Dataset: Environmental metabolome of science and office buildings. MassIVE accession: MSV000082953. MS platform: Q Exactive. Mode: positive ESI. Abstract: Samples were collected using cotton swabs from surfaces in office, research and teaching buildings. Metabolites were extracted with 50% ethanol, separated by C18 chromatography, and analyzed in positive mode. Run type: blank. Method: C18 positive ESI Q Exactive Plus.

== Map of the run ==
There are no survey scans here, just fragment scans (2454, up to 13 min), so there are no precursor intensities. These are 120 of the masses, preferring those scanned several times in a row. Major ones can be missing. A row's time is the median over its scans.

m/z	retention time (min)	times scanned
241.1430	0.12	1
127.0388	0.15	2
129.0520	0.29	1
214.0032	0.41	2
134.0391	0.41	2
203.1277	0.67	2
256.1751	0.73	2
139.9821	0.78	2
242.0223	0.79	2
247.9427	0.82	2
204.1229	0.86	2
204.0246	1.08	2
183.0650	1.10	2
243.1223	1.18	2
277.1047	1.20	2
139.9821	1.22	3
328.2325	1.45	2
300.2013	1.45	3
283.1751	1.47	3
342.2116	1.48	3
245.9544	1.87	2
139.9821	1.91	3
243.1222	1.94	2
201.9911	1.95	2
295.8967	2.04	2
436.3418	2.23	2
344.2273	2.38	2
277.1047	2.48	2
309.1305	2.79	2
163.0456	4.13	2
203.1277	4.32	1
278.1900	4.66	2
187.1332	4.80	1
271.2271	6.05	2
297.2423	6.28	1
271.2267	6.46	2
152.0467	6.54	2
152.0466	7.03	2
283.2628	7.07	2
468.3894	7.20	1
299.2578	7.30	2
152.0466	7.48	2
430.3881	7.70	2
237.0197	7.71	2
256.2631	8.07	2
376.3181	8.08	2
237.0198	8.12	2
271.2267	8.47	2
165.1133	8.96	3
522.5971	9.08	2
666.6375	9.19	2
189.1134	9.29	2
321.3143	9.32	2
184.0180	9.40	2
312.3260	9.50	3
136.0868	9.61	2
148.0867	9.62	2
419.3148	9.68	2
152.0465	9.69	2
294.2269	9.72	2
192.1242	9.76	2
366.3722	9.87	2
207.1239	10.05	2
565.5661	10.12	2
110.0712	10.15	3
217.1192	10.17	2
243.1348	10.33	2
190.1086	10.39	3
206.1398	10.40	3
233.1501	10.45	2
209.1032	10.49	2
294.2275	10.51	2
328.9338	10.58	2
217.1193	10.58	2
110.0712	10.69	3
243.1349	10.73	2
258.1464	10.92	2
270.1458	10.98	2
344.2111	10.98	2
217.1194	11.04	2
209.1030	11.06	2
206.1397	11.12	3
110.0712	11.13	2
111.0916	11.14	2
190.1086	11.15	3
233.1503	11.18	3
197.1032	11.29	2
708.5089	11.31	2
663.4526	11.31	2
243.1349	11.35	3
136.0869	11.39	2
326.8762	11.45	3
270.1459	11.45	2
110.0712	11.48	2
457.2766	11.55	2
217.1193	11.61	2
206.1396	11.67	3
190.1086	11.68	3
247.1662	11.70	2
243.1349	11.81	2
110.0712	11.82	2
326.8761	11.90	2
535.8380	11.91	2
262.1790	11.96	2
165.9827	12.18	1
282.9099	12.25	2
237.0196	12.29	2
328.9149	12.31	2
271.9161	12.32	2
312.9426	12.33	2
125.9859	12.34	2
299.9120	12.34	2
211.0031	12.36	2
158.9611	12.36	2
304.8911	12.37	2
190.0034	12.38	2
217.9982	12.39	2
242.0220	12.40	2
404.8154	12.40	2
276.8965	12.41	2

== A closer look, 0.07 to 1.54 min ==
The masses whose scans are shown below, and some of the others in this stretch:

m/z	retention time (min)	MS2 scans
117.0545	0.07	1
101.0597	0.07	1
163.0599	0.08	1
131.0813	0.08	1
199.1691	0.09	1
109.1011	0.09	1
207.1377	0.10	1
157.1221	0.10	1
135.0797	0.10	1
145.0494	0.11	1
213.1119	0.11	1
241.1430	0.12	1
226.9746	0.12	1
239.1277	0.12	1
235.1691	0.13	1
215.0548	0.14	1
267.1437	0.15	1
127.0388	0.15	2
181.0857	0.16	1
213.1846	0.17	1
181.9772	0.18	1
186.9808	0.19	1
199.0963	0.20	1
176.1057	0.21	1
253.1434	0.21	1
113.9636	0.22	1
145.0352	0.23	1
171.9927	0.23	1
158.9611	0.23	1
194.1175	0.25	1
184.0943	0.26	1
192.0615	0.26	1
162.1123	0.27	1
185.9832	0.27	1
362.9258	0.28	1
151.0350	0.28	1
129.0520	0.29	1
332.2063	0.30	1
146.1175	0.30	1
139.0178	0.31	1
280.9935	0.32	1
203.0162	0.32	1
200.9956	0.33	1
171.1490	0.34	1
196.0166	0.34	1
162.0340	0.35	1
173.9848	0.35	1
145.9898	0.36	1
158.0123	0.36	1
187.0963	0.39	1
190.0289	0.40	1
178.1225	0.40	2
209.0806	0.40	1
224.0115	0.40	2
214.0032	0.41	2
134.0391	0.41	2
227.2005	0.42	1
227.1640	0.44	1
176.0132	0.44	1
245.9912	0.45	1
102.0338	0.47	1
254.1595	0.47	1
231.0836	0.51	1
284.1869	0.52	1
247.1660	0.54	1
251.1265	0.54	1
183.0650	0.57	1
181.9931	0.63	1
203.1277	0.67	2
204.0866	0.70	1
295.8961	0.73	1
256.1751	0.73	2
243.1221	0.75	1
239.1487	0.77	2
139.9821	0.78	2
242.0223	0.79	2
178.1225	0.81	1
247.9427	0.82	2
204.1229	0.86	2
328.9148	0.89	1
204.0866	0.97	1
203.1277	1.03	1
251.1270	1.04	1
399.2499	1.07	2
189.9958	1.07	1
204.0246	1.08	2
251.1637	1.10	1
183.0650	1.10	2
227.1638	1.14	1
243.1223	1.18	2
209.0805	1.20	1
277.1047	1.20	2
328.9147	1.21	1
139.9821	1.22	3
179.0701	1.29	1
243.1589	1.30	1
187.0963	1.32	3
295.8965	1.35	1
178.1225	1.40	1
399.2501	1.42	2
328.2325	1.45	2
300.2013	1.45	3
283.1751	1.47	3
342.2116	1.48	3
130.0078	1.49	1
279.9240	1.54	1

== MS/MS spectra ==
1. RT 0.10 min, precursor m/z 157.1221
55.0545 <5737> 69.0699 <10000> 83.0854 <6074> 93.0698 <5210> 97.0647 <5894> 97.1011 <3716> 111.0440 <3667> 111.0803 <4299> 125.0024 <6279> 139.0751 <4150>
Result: Ion C9H17O2+, likely [M+H]+ of C9H16O2; structure open. Confidence 0.93. Likely class: Lactones.
Chance of each structure for C9H16O2 [M+H]+:
- Hept-trans-2-en-1-yl acetate, CCCCC=CCOC(C)=O, p=0.07
- hex-2-en-1-yl propanoate, CCCC=CCOC(=O)CC, p=0.06
- Delta-nonalactone, CCCCC1CCCC(=O)O1, p=0.04
- Allyl hexanoate, C=CCOC(=O)CCCCC, p=0.03
- something else, p=0.80
Peaks:
- 55.0545 = C4H7+
- 69.0699 = C5H9+ (loss of C4H8O2)
- 83.0854 = C6H11+ (loss of C3H6O2)
- 93.0698 = C7H9+
- 97.0647 = C6H9O+ (loss of C3H8O)
- 97.1011 = C7H13+ (loss of C2H4O2)
- 111.0803 = C7H11O+ (loss of C2H6O)

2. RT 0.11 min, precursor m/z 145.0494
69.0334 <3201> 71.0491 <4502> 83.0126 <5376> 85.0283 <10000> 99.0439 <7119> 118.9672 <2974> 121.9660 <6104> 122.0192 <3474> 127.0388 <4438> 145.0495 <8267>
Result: Ion formula C6H9O4+; adduct and structure open. Confidence 1.00.
Peaks:
- 69.0334 = C4H5O+ (loss of C2H4O3)
- 71.0491 = C4H7O+ (loss of C2H2O3)
- 83.0126 = C4H3O2+ (loss of C2H6O2)
- 85.0283 = C4H5O2+ (loss of C2H4O2)
- 99.0439 = C5H7O2+ (loss of CH2O2)
- 127.0388 = C6H7O3+ (loss of H2O)
- 145.0495 = C6H9O4+ precursor

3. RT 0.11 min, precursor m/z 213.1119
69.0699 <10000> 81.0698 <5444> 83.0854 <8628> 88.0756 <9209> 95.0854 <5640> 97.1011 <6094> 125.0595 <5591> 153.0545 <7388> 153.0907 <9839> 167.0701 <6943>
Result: Ion C11H17O4+, likely [M+H]+ of C11H16O4; structure open. Confidence 0.93.
Peaks:
- 69.0699 = C5H9+
- 81.0698 = C6H9+
- 83.0854 = C6H11+
- 95.0854 = C7H11+
- 97.1011 = C7H13+
- 125.0595 = C7H9O2+ (loss of C4H8O2)
- 153.0545 = C8H9O3+ (loss of C3H8O)
- 153.0907 = C9H13O2+ (loss of C2H4O2)
- 167.0701 = C9H11O3+ (loss of C2H6O)

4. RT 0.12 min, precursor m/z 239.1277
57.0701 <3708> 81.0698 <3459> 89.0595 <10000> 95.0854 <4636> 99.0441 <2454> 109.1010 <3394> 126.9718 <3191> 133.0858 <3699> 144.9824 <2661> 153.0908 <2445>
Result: Ion C13H19O4+, likely [M+H]+ of C13H18O4; structure open. Confidence 0.93.
Peaks:
- 57.0701 = C4H9+
- 81.0698 = C6H9+
- 89.0595 = C4H9O2+
- 95.0854 = C7H11+
- 99.0441 = C5H7O2+
- 109.1010 = C8H13+
- 133.0858 = C6H13O3+
- 153.0908 = C9H13O2+ (loss of C4H6O2)

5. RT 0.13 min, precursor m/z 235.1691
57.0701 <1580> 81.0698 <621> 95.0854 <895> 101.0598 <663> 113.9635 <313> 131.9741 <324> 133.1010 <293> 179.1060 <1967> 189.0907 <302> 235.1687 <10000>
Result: Ion C15H23O2+, likely [M+H]+ of C15H22O2; structure open. Confidence 1.00.
Chance of each structure for C15H22O2 [M+H]+:
- 3,5-Ditert-butyl-4-hydroxybenzaldehyde, CC(C)(C)c1cc(C=O)cc(C(C)(C)C)c1O, p=0.16
- 3,5-Di-tert-butylsalicylaldehyde, CC(C)(C)c1cc(C=O)c(O)c(C(C)(C)C)c1, p=0.09
- something else, p=0.75
Peaks:
- 57.0701 = C4H9+
- 81.0698 = C6H9+
- 95.0854 = C7H11+
- 101.0598 = C5H9O2+
- 133.1010 = C10H13+
- 179.1060 = C11H15O2+ (loss of C4H8)
- 235.1687 = C15H23O2+ precursor

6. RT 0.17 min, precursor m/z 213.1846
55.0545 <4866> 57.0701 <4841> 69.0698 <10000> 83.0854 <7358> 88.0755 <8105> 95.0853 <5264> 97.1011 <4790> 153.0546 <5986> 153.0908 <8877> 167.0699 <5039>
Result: Ion C13H25O2+, likely [M+H]+ of C13H24O2; structure open. Confidence 0.78.
Peaks:
- 55.0545 = C4H7+
- 57.0701 = C4H9+
- 69.0698 = C5H9+
- 83.0854 = C6H11+
- 95.0853 = C7H11+
- 97.1011 = C7H13+

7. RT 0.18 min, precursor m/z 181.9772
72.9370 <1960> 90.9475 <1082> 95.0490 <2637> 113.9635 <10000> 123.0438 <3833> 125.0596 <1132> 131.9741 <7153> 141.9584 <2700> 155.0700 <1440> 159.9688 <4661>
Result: Probably not a sample metabolite as such: iron adduct ion, FeC5H6N2O2+. Confidence 0.88.

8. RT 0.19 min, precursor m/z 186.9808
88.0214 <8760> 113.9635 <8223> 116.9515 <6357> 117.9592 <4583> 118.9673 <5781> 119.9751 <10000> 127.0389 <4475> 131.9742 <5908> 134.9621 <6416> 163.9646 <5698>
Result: Reads as inorganic or metal-containing ion. Confidence 0.80.

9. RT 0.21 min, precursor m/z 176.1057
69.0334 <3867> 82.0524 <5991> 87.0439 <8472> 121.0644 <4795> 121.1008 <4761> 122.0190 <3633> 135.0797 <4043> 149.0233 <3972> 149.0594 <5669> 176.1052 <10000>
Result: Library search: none. Formula: undetermined. By mass alone: 121.1008 C9H13+, 121.0644 C8H9O+, 69.0334 C4H5O+.

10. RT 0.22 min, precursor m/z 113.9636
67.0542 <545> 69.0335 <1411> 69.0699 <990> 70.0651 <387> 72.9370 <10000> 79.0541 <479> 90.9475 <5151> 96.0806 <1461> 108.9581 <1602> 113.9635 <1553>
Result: Probably not a sample metabolite as such: iron adduct ion, FeC2H4NO+. Confidence 0.97.

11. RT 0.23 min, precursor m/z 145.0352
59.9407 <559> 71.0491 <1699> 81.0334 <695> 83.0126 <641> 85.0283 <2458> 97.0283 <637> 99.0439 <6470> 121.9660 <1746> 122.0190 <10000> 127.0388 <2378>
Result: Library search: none. Formula: undetermined. By mass alone: 99.0439 C5H7O2+, 97.0283 C5H5O2+, 85.0283 C4H5O2+, 83.0126 C4H3O2+, 81.0334 C5H5O+, 71.0491 C4H7O+.

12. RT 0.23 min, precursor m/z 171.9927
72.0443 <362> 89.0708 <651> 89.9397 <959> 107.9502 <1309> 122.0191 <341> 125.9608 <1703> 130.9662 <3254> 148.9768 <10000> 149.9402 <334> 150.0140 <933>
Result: Reads as inorganic or metal-containing ion. Confidence 0.80.

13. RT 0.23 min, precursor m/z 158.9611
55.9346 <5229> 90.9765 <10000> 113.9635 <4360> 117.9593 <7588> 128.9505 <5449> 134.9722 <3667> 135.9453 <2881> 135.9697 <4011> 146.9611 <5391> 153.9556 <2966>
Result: Reads as inorganic or metal-containing ion. Confidence 0.65.

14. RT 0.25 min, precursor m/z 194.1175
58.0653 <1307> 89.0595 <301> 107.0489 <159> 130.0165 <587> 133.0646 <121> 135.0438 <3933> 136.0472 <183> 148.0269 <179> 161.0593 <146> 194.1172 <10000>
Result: [M]+ of C11H16NO2; a weak lead is (4-carboxyphenyl)methyl-trimethylazanium, C[N+](C)(C)Cc1ccc(C(=O)O)cc1 or something close to it. Confidence 0.52.
Chance of each structure for C11H16NO2 [M]+:
- (4-carboxyphenyl)methyl-trimethylazanium, C[N+](C)(C)Cc1ccc(C(=O)O)cc1, p=0.33
- (3-carboxyphenyl)methyl-trimethylazanium, C[N+](C)(C)Cc1cccc(C(=O)O)c1, p=0.06
- something else, p=0.61
Peaks:
- 58.0653 = C3H8N+
- 107.0489 = C7H7O+ (loss of C4H9NO)
- 135.0438 = C8H7O2+ (loss of C3H9N)
- 194.1172 = C11H16NO2+ precursor

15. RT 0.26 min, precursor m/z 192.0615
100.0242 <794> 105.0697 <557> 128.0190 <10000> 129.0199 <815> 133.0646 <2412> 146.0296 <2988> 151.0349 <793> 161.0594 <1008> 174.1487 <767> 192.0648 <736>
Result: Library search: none. Formula: undetermined.

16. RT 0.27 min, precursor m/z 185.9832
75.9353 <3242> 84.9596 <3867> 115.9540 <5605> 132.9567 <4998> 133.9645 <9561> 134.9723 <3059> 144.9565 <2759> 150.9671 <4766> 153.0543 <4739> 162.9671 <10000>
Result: Reads as inorganic or metal-containing ion. Confidence 0.80.

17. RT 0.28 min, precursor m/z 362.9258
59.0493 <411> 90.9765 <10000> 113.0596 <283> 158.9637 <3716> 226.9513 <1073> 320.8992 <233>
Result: Reads as salt cluster ion. Confidence 0.94.

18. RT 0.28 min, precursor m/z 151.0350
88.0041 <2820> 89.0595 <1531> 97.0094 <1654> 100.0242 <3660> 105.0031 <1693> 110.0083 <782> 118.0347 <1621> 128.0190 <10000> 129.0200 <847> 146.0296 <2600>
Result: Probably not a sample metabolite as such: magnesium adduct ion, MgC5H7N2O2+. A better scan would help confirm this. Confidence 0.77.

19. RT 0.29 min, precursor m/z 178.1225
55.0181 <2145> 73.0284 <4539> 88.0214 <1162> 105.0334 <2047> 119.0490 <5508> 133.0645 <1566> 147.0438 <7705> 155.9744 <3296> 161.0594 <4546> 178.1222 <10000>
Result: Ion formula C11H16NO+; adduct and structure open.

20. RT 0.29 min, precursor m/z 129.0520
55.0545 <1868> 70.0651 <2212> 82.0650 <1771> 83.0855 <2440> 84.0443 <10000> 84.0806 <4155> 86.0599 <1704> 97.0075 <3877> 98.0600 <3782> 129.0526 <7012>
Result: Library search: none. Formula: undetermined. By mass alone: 84.0443 C4H6NO+.

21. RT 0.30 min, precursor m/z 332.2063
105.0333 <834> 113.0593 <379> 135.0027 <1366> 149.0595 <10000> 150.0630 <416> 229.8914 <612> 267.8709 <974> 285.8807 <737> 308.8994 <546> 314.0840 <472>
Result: Best ion formula, uncertain: C16H30NO6+. This spectrum alone may not be enough to confirm it. Confidence 0.58.
Peaks:
- 105.0333 = C7H5O+
- 149.0595 = C9H9O2+

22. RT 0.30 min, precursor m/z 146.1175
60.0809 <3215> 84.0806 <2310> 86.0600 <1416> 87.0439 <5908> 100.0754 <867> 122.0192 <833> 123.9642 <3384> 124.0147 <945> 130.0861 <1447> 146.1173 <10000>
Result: Ion formula C7H16NO2+; adduct and structure open. Confidence 1.00.
Peaks:
- 60.0809 = C3H10N+ (loss of C4H6O2)
- 84.0806 = C5H10N+ (loss of C2H6O2)
- 86.0600 = C4H8NO+ (loss of C3H8O)
- 87.0439 = C4H7O2+ (loss of C3H9N)
- 100.0754 = C5H10NO+ (loss of C2H6O)
- 130.0861 = C6H12NO2+ (loss of CH4)
- 146.1173 = C7H16NO2+ precursor

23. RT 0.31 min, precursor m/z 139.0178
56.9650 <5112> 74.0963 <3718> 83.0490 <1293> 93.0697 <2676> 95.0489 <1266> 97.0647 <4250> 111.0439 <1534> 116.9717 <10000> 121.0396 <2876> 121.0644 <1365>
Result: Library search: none. Formula: undetermined.

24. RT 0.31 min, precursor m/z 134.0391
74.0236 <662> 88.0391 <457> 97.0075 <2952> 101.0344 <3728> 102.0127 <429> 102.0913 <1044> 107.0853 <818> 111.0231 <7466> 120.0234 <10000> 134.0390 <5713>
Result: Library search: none. Formula: undetermined.

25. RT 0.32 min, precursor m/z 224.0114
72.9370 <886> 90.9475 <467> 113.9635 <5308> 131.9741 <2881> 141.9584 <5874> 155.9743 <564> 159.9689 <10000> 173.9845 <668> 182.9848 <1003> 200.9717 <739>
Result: Reads as inorganic or metal-containing ion. Confidence 0.80.

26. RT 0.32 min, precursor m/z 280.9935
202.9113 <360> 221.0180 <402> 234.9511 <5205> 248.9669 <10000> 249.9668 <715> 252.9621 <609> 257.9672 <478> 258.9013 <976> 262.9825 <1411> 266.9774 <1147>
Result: Best ion formula, uncertain: C6H10NaO9S+. Confidence 0.51.
Peaks:
- 234.9511 = C4H4NaO8S+ (loss of C2H6O)
- 248.9669 = C5H6NaO8S+ (loss of CH4O)
- 252.9621 = C4H6NaO9S+ (loss of C2H4)
- 262.9825 = C6H8NaO8S+ (loss of H2O)
- 266.9774 = C5H8NaO9S+ (loss of CH2)

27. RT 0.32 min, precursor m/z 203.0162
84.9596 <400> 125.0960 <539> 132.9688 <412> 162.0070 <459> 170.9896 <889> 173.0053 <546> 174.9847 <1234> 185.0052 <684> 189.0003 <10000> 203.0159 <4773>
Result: Probably not a sample metabolite as such: calcium adduct ion, CaC5H11N2O2S+. Confidence 0.51.

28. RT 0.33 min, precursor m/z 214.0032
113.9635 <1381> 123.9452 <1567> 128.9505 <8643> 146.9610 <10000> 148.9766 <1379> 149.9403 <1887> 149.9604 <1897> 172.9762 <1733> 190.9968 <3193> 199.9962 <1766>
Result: Reads as inorganic or metal-containing ion. Confidence 0.80.

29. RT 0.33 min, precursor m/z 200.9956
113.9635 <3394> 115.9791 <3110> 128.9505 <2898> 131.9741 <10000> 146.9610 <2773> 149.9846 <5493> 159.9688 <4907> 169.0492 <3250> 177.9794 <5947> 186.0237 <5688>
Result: Probably not a sample metabolite as such: iron adduct ion, FeC5H9N2O3+. Confidence 0.91.

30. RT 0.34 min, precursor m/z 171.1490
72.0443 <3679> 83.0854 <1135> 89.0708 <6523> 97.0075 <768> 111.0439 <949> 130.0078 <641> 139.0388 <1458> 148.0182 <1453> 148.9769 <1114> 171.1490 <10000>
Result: Ion C9H19N2O+, likely [M+H]+ of C9H18N2O; structure open. Confidence 0.85.
Chance of each structure for C9H18N2O [M+H]+:
- 3-Cyclohexyl-1,1-dimethylurea, CN(C)C(=O)NC1CCCCC1, p=0.46
- something else, p=0.54
Peaks:
- 72.0443 = C3H6NO+ (loss of C6H13N)
- 83.0854 = C6H11+ (loss of C3H8N2O)
- 89.0708 = C3H9N2O+ (loss of C6H10)
- 171.1490 = C9H19N2O+ precursor

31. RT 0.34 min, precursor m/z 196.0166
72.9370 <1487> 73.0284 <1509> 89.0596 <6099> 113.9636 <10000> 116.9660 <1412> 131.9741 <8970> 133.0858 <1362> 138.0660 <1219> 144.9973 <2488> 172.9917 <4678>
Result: Reads as metal adduct ion. Confidence 0.68.

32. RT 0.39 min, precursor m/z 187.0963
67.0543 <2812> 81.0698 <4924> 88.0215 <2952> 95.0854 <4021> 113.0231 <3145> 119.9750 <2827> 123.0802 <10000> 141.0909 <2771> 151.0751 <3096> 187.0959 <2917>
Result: Ion C9H15O4+, likely [M+H]+ of C9H14O4; structure open. Confidence 0.93.
Chance of each structure for C9H14O4 [M+H]+:
- 2-(3-methylbutylidene)butanedioic acid, CC(C)CC=C(CC(=O)O)C(=O)O, p=0.07
- something else, p=0.93
Peaks:
- 67.0543 = C5H7+
- 81.0698 = C6H9+
- 95.0854 = C7H11+ (loss of C2H4O4)
- 113.0231 = C5H5O3+ (loss of C4H10O)
- 123.0802 = C8H11O+ (loss of CH2O2 + H2O)
- 141.0909 = C8H13O2+ (loss of CH2O2)
- 151.0751 = C9H11O2+ (loss of 2 H2O)
- 187.0959 = C9H15O4+ precursor

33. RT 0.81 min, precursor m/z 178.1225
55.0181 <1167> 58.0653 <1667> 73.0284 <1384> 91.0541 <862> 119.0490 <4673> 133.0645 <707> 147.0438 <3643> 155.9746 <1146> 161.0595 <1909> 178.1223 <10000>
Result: Ion formula C11H16NO+; adduct and structure open. Confidence 0.94.
Chance of each structure for C11H16NO [M]+:
- trimethyl(phenacyl)azanium, C[N+](C)(C)CC(=O)c1ccccc1, p=0.33
- something else, p=0.67
Peaks:
- 55.0181 = C3H3O+
- 58.0653 = C3H8N+
- 91.0541 = C7H7+ (loss of C4H9NO)
- 119.0490 = C8H7O+ (loss of C3H9N)
- 133.0645 = C9H9O+ (loss of C2H7N)
- 178.1223 = C11H16NO+ precursor

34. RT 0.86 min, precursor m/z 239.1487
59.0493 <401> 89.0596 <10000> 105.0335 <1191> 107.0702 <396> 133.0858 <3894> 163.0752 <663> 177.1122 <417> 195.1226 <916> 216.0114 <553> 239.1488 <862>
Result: Ion formula C10H23O6+; adduct and structure open. Possibly formed in the source. Confidence 1.00.
Peaks:
- 59.0493 = C3H7O+
- 89.0596 = C4H9O2+
- 105.0335 = C7H5O+
- 133.0858 = C6H13O3+
- 177.1122 = C8H17O4+ (loss of C2H6O2)
- 195.1226 = C8H19O5+ (loss of C2H4O)
- 239.1488 = C10H23O6+ precursor

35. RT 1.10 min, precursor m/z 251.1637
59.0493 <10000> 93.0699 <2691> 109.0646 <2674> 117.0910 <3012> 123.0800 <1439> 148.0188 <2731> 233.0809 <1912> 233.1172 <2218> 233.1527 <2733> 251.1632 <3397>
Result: Ion formula C15H23O3+; adduct and structure open. Confidence 1.00.
Peaks:
- 59.0493 = C3H7O+
- 93.0699 = C7H9+
- 109.0646 = C7H9O+
- 117.0910 = C6H13O2+
- 123.0800 = C8H11O+
- 233.1527 = C15H21O2+ (loss of H2O)
- 251.1632 = C15H23O3+ precursor

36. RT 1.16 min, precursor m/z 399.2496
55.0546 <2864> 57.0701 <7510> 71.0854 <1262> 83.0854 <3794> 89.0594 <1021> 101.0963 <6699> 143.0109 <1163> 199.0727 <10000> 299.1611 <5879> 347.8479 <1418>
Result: Tri(butoxyethyl)phosphate, CCCCOCCOP(=O)(OCCOCCCC)OCCOCCCC or a close isomer (C18H39O7P, [M+H]+). Confidence 0.94. Likely class: Organic phosphoric acids and derivatives.
Chance of each structure for C18H39O7P [M+H]+:
- Tri(butoxyethyl)phosphate, CCCCOCCOP(=O)(OCCOCCCC)OCCOCCCC, p=0.47
- something else, p=0.53
Peaks:
- 55.0546 = C4H7+
- 57.0701 = C4H9+
- 71.0854 = C5H11+
- 83.0854 = C6H11+
- 89.0594 = C4H9O2+
- 101.0963 = C6H13O+
- 143.0109 = C2H8O5P+
- 199.0727 = C6H16O5P+
- 299.1611 = C12H28O6P+

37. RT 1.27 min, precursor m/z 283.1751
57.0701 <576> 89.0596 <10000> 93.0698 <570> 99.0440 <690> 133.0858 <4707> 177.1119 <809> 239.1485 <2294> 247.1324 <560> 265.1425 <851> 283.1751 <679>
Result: C12H26O7, [M+H]+: Hexaethylene glycol or an isomer (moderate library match). OCCOCCOCCOCCOCCOCCO.
Peaks:
- 89.0596 = C4H9O2+
- 133.0858 = C6H13O3+
- 177.1119 = C8H17O4+
- 239.1485 = C10H23O6+ (loss of C2H4O)
- 283.1751 = C12H27O7+ precursor

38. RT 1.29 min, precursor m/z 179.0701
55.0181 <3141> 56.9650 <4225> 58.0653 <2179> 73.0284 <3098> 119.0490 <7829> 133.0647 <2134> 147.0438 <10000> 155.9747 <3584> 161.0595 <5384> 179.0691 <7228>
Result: Ion C10H11O3+, likely [M+H]+ of C10H10O3; structure open. Confidence 0.96.
Chance of each structure for C10H10O3 [M+H]+:
- Coniferyl aldehyde, COc1cc(C=CC=O)ccc1O, p=0.22
- 3-(3-hydroxy-4-methoxyphenyl)prop-2-enal, COc1ccc(C=CC=O)cc1O, p=0.06
- Methyl 4-hydroxycinnamate, COC(=O)C=Cc1ccc(O)cc1, p=0.03
- something else, p=0.69
Peaks:
- 55.0181 = C3H3O+
- 73.0284 = C3H5O2+
- 119.0490 = C8H7O+ (loss of C2H4O2)
- 133.0647 = C9H9O+ (loss of CH2O2)
- 147.0438 = C9H7O2+ (loss of CH4O)
- 161.0595 = C10H9O2+ (loss of H2O)
- 179.0691 = C10H11O3+ precursor

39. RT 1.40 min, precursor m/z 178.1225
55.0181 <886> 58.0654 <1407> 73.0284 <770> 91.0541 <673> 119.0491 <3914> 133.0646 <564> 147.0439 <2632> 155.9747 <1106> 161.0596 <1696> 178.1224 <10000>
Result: Ion formula C11H16NO+; adduct and structure open. Confidence 0.94.
Chance of each structure for C11H16NO [M]+:
- trimethyl(phenacyl)azanium, C[N+](C)(C)CC(=O)c1ccccc1, p=0.19
- (2-formylphenyl)methyl-trimethylazanium, C[N+](C)(C)Cc1ccccc1C=O, p=0.06
- something else, p=0.75
Peaks:
- 55.0181 = C3H3O+
- 58.0654 = C3H8N+
- 91.0541 = C7H7+ (loss of C4H9NO)
- 119.0491 = C8H7O+ (loss of C3H9N)
- 133.0646 = C9H9O+ (loss of C2H7N)
- 178.1224 = C11H16NO+ precursor

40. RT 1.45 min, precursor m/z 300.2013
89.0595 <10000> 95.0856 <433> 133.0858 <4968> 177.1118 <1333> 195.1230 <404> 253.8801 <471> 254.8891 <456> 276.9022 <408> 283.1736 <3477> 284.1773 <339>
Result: Comes out with scan 37, and together they fit one molecule, C12H26O7, as [M+H]+ there and [M+NH4]+ here. [M+NH4]+ of C12H26O7: Hexaethylene glycol, OCCOCCOCCOCCOCCOCCO. Confidence 0.92. Likely class: Organooxygen compounds.
Chance of each structure for C12H26O7 [M+NH4]+:
- Hexaethylene glycol, OCCOCCOCCOCCOCCOCCO, p=0.92
- something else, p=0.08
Peaks:
- 89.0595 = C4H9O2+
- 95.0856 = C7H11+
- 133.0858 = C6H13O3+
- 195.1230 = C8H19O5+

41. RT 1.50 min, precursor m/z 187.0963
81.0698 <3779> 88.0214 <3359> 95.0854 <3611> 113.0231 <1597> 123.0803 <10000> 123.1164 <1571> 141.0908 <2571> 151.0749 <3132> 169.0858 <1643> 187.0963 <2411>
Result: Ion formula C9H15O4+; adduct and structure open. Confidence 1.00.
Peaks:
- 81.0698 = C6H9+
- 95.0854 = C7H11+ (loss of C2H4O4)
- 113.0231 = C5H5O3+ (loss of C4H10O)
- 123.0803 = C8H11O+ (loss of CH2O2 + H2O)
- 141.0908 = C8H13O2+ (loss of CH2O2)
- 151.0749 = C9H11O2+ (loss of 2 H2O)
- 169.0858 = C9H13O3+ (loss of H2O)
- 187.0963 = C9H15O4+ precursor

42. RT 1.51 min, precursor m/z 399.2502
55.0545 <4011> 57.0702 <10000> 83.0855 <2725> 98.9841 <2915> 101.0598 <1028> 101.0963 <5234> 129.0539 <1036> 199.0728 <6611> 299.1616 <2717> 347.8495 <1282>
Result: Tri(butoxyethyl)phosphate, CCCCOCCOP(=O)(OCCOCCCC)OCCOCCCC or a close isomer (C18H39O7P, [M+H]+). Confidence 0.94. Likely class: Organic phosphoric acids and derivatives.
Chance of each structure for C18H39O7P [M+H]+:
- Tri(butoxyethyl)phosphate, CCCCOCCOP(=O)(OCCOCCCC)OCCOCCCC, p=0.48
- something else, p=0.52
Peaks:
- 55.0545 = C4H7+
- 57.0702 = C4H9+
- 83.0855 = C6H11+
- 98.9841 = H4O4P+
- 101.0598 = C5H9O2+
- 101.0963 = C6H13O+
- 129.0539 = C6H9O3+
- 199.0728 = C6H16O5P+
- 299.1616 = C12H28O6P+

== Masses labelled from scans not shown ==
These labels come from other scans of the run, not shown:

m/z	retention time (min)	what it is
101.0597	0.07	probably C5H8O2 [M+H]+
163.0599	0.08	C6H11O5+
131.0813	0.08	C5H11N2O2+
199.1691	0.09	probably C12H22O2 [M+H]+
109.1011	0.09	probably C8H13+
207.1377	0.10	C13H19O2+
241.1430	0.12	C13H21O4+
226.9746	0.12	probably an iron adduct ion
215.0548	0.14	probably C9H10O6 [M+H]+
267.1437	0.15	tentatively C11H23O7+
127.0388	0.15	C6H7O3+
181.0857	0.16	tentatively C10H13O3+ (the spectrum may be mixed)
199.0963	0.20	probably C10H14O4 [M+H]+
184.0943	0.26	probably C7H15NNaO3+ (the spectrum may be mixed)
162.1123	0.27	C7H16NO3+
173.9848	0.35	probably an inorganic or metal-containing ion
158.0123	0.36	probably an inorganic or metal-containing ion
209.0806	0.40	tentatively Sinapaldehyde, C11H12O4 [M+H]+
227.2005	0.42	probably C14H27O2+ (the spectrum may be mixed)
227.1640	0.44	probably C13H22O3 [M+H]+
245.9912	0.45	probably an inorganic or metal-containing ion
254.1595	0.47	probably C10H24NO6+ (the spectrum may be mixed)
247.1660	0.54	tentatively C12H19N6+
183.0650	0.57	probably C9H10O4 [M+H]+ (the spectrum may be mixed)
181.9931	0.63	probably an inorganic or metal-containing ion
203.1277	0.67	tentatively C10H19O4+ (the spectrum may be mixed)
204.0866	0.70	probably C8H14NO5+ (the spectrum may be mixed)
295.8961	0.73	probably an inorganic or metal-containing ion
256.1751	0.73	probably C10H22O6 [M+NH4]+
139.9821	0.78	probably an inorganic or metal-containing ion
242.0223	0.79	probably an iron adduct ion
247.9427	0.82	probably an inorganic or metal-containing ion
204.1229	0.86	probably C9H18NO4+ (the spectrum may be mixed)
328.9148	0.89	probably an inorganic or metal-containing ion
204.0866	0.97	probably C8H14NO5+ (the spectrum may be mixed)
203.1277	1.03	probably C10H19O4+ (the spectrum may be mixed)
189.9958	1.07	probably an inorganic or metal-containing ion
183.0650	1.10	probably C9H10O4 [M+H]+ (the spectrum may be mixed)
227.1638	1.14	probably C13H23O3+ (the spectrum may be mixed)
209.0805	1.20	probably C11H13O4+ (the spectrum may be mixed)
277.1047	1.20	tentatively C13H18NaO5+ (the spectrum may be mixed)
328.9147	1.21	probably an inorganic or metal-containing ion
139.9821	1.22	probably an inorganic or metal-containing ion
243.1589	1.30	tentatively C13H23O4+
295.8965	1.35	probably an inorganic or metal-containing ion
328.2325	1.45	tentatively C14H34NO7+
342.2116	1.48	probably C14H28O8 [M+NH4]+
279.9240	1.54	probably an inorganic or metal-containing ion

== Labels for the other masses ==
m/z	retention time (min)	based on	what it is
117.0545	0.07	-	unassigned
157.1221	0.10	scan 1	probably C9H16O2 [M+H]+
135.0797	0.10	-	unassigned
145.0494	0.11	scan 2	C6H9O4+
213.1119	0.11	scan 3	probably C11H16O4 [M+H]+
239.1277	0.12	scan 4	probably C13H18O4 [M+H]+
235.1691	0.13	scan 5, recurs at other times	probably C15H22O2 [M+H]+ (perhaps background, or a peak's tail)
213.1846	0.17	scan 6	probably C13H24O2 [M+H]+
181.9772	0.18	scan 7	probably an iron adduct ion
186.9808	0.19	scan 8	probably an inorganic or metal-containing ion
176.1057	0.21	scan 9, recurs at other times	unassigned (perhaps background, or a peak's tail)
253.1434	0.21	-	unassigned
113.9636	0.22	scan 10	probably an iron adduct ion
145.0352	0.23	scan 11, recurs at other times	unassigned (perhaps background, or a peak's tail)
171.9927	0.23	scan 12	probably an inorganic or metal-containing ion
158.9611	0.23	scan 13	probably an inorganic or metal-containing ion
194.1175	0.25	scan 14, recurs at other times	tentatively (4-carboxyphenyl)methyl-trimethylazanium or an isomer, C11H16NO2 [M]+, usually a lab contaminant (perhaps background, or a peak's tail)
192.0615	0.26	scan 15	unassigned
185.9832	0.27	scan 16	probably an inorganic or metal-containing ion
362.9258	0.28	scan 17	probably a salt cluster ion
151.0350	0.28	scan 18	probably a magnesium adduct ion
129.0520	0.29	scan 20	unassigned
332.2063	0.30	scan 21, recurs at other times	tentatively C16H30NO6+ (perhaps background, or a peak's tail)
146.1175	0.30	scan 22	C7H16NO2+
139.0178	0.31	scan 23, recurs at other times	unassigned (perhaps background, or a peak's tail)
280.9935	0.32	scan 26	tentatively C6H10NaO9S+
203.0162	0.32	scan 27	probably a calcium adduct ion
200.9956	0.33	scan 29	probably an iron adduct ion
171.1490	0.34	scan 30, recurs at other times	probably C9H18N2O [M+H]+ (perhaps background, or a peak's tail)
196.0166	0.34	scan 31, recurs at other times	probably a metal adduct ion (perhaps background, or a peak's tail)
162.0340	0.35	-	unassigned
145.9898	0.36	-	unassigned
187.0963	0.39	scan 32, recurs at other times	probably C9H14O4 [M+H]+ (perhaps background, or a peak's tail)
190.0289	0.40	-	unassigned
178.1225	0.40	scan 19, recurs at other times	probably C11H16NO+ (perhaps background, or a peak's tail)
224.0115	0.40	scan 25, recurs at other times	probably an inorganic or metal-containing ion (perhaps background, or a peak's tail)
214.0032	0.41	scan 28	probably an inorganic or metal-containing ion
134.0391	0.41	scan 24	unassigned
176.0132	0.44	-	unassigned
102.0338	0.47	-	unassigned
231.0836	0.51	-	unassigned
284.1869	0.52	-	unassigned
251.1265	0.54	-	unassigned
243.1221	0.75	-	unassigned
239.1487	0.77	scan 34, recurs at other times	C10H23O6+ (perhaps background, or a peak's tail)
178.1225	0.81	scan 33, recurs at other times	C11H16NO+ (perhaps background, or a peak's tail)
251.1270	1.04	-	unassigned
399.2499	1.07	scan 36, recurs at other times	Tri(butoxyethyl)phosphate or an isomer, C18H39O7P [M+H]+, usually a lab contaminant (perhaps background, or a peak's tail)
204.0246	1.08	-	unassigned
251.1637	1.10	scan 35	C15H23O3+
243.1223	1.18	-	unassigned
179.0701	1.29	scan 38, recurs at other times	probably C10H10O3 [M+H]+ (perhaps background, or a peak's tail)
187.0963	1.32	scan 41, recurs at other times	C9H15O4+ (perhaps background, or a peak's tail)
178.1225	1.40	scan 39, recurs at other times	C11H16NO+ (perhaps background, or a peak's tail)
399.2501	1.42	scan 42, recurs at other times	Tri(butoxyethyl)phosphate or an isomer, C18H39O7P [M+H]+, usually a lab contaminant (perhaps background, or a peak's tail)
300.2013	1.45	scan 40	Hexaethylene glycol, C12H26O7 [M+NH4]+, usually a lab contaminant
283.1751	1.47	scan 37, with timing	probably [M+H]+ of the molecule that gives 300.2013 (Hexaethylene glycol), usually a lab contaminant
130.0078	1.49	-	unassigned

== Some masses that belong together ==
- At 1.45 min, 2 masses probably come from one molecule, Hexaethylene glycol (C12H26O7), usually a lab contaminant: 300.2013 [M+NH4]+ and 283.1751 [M+H]+.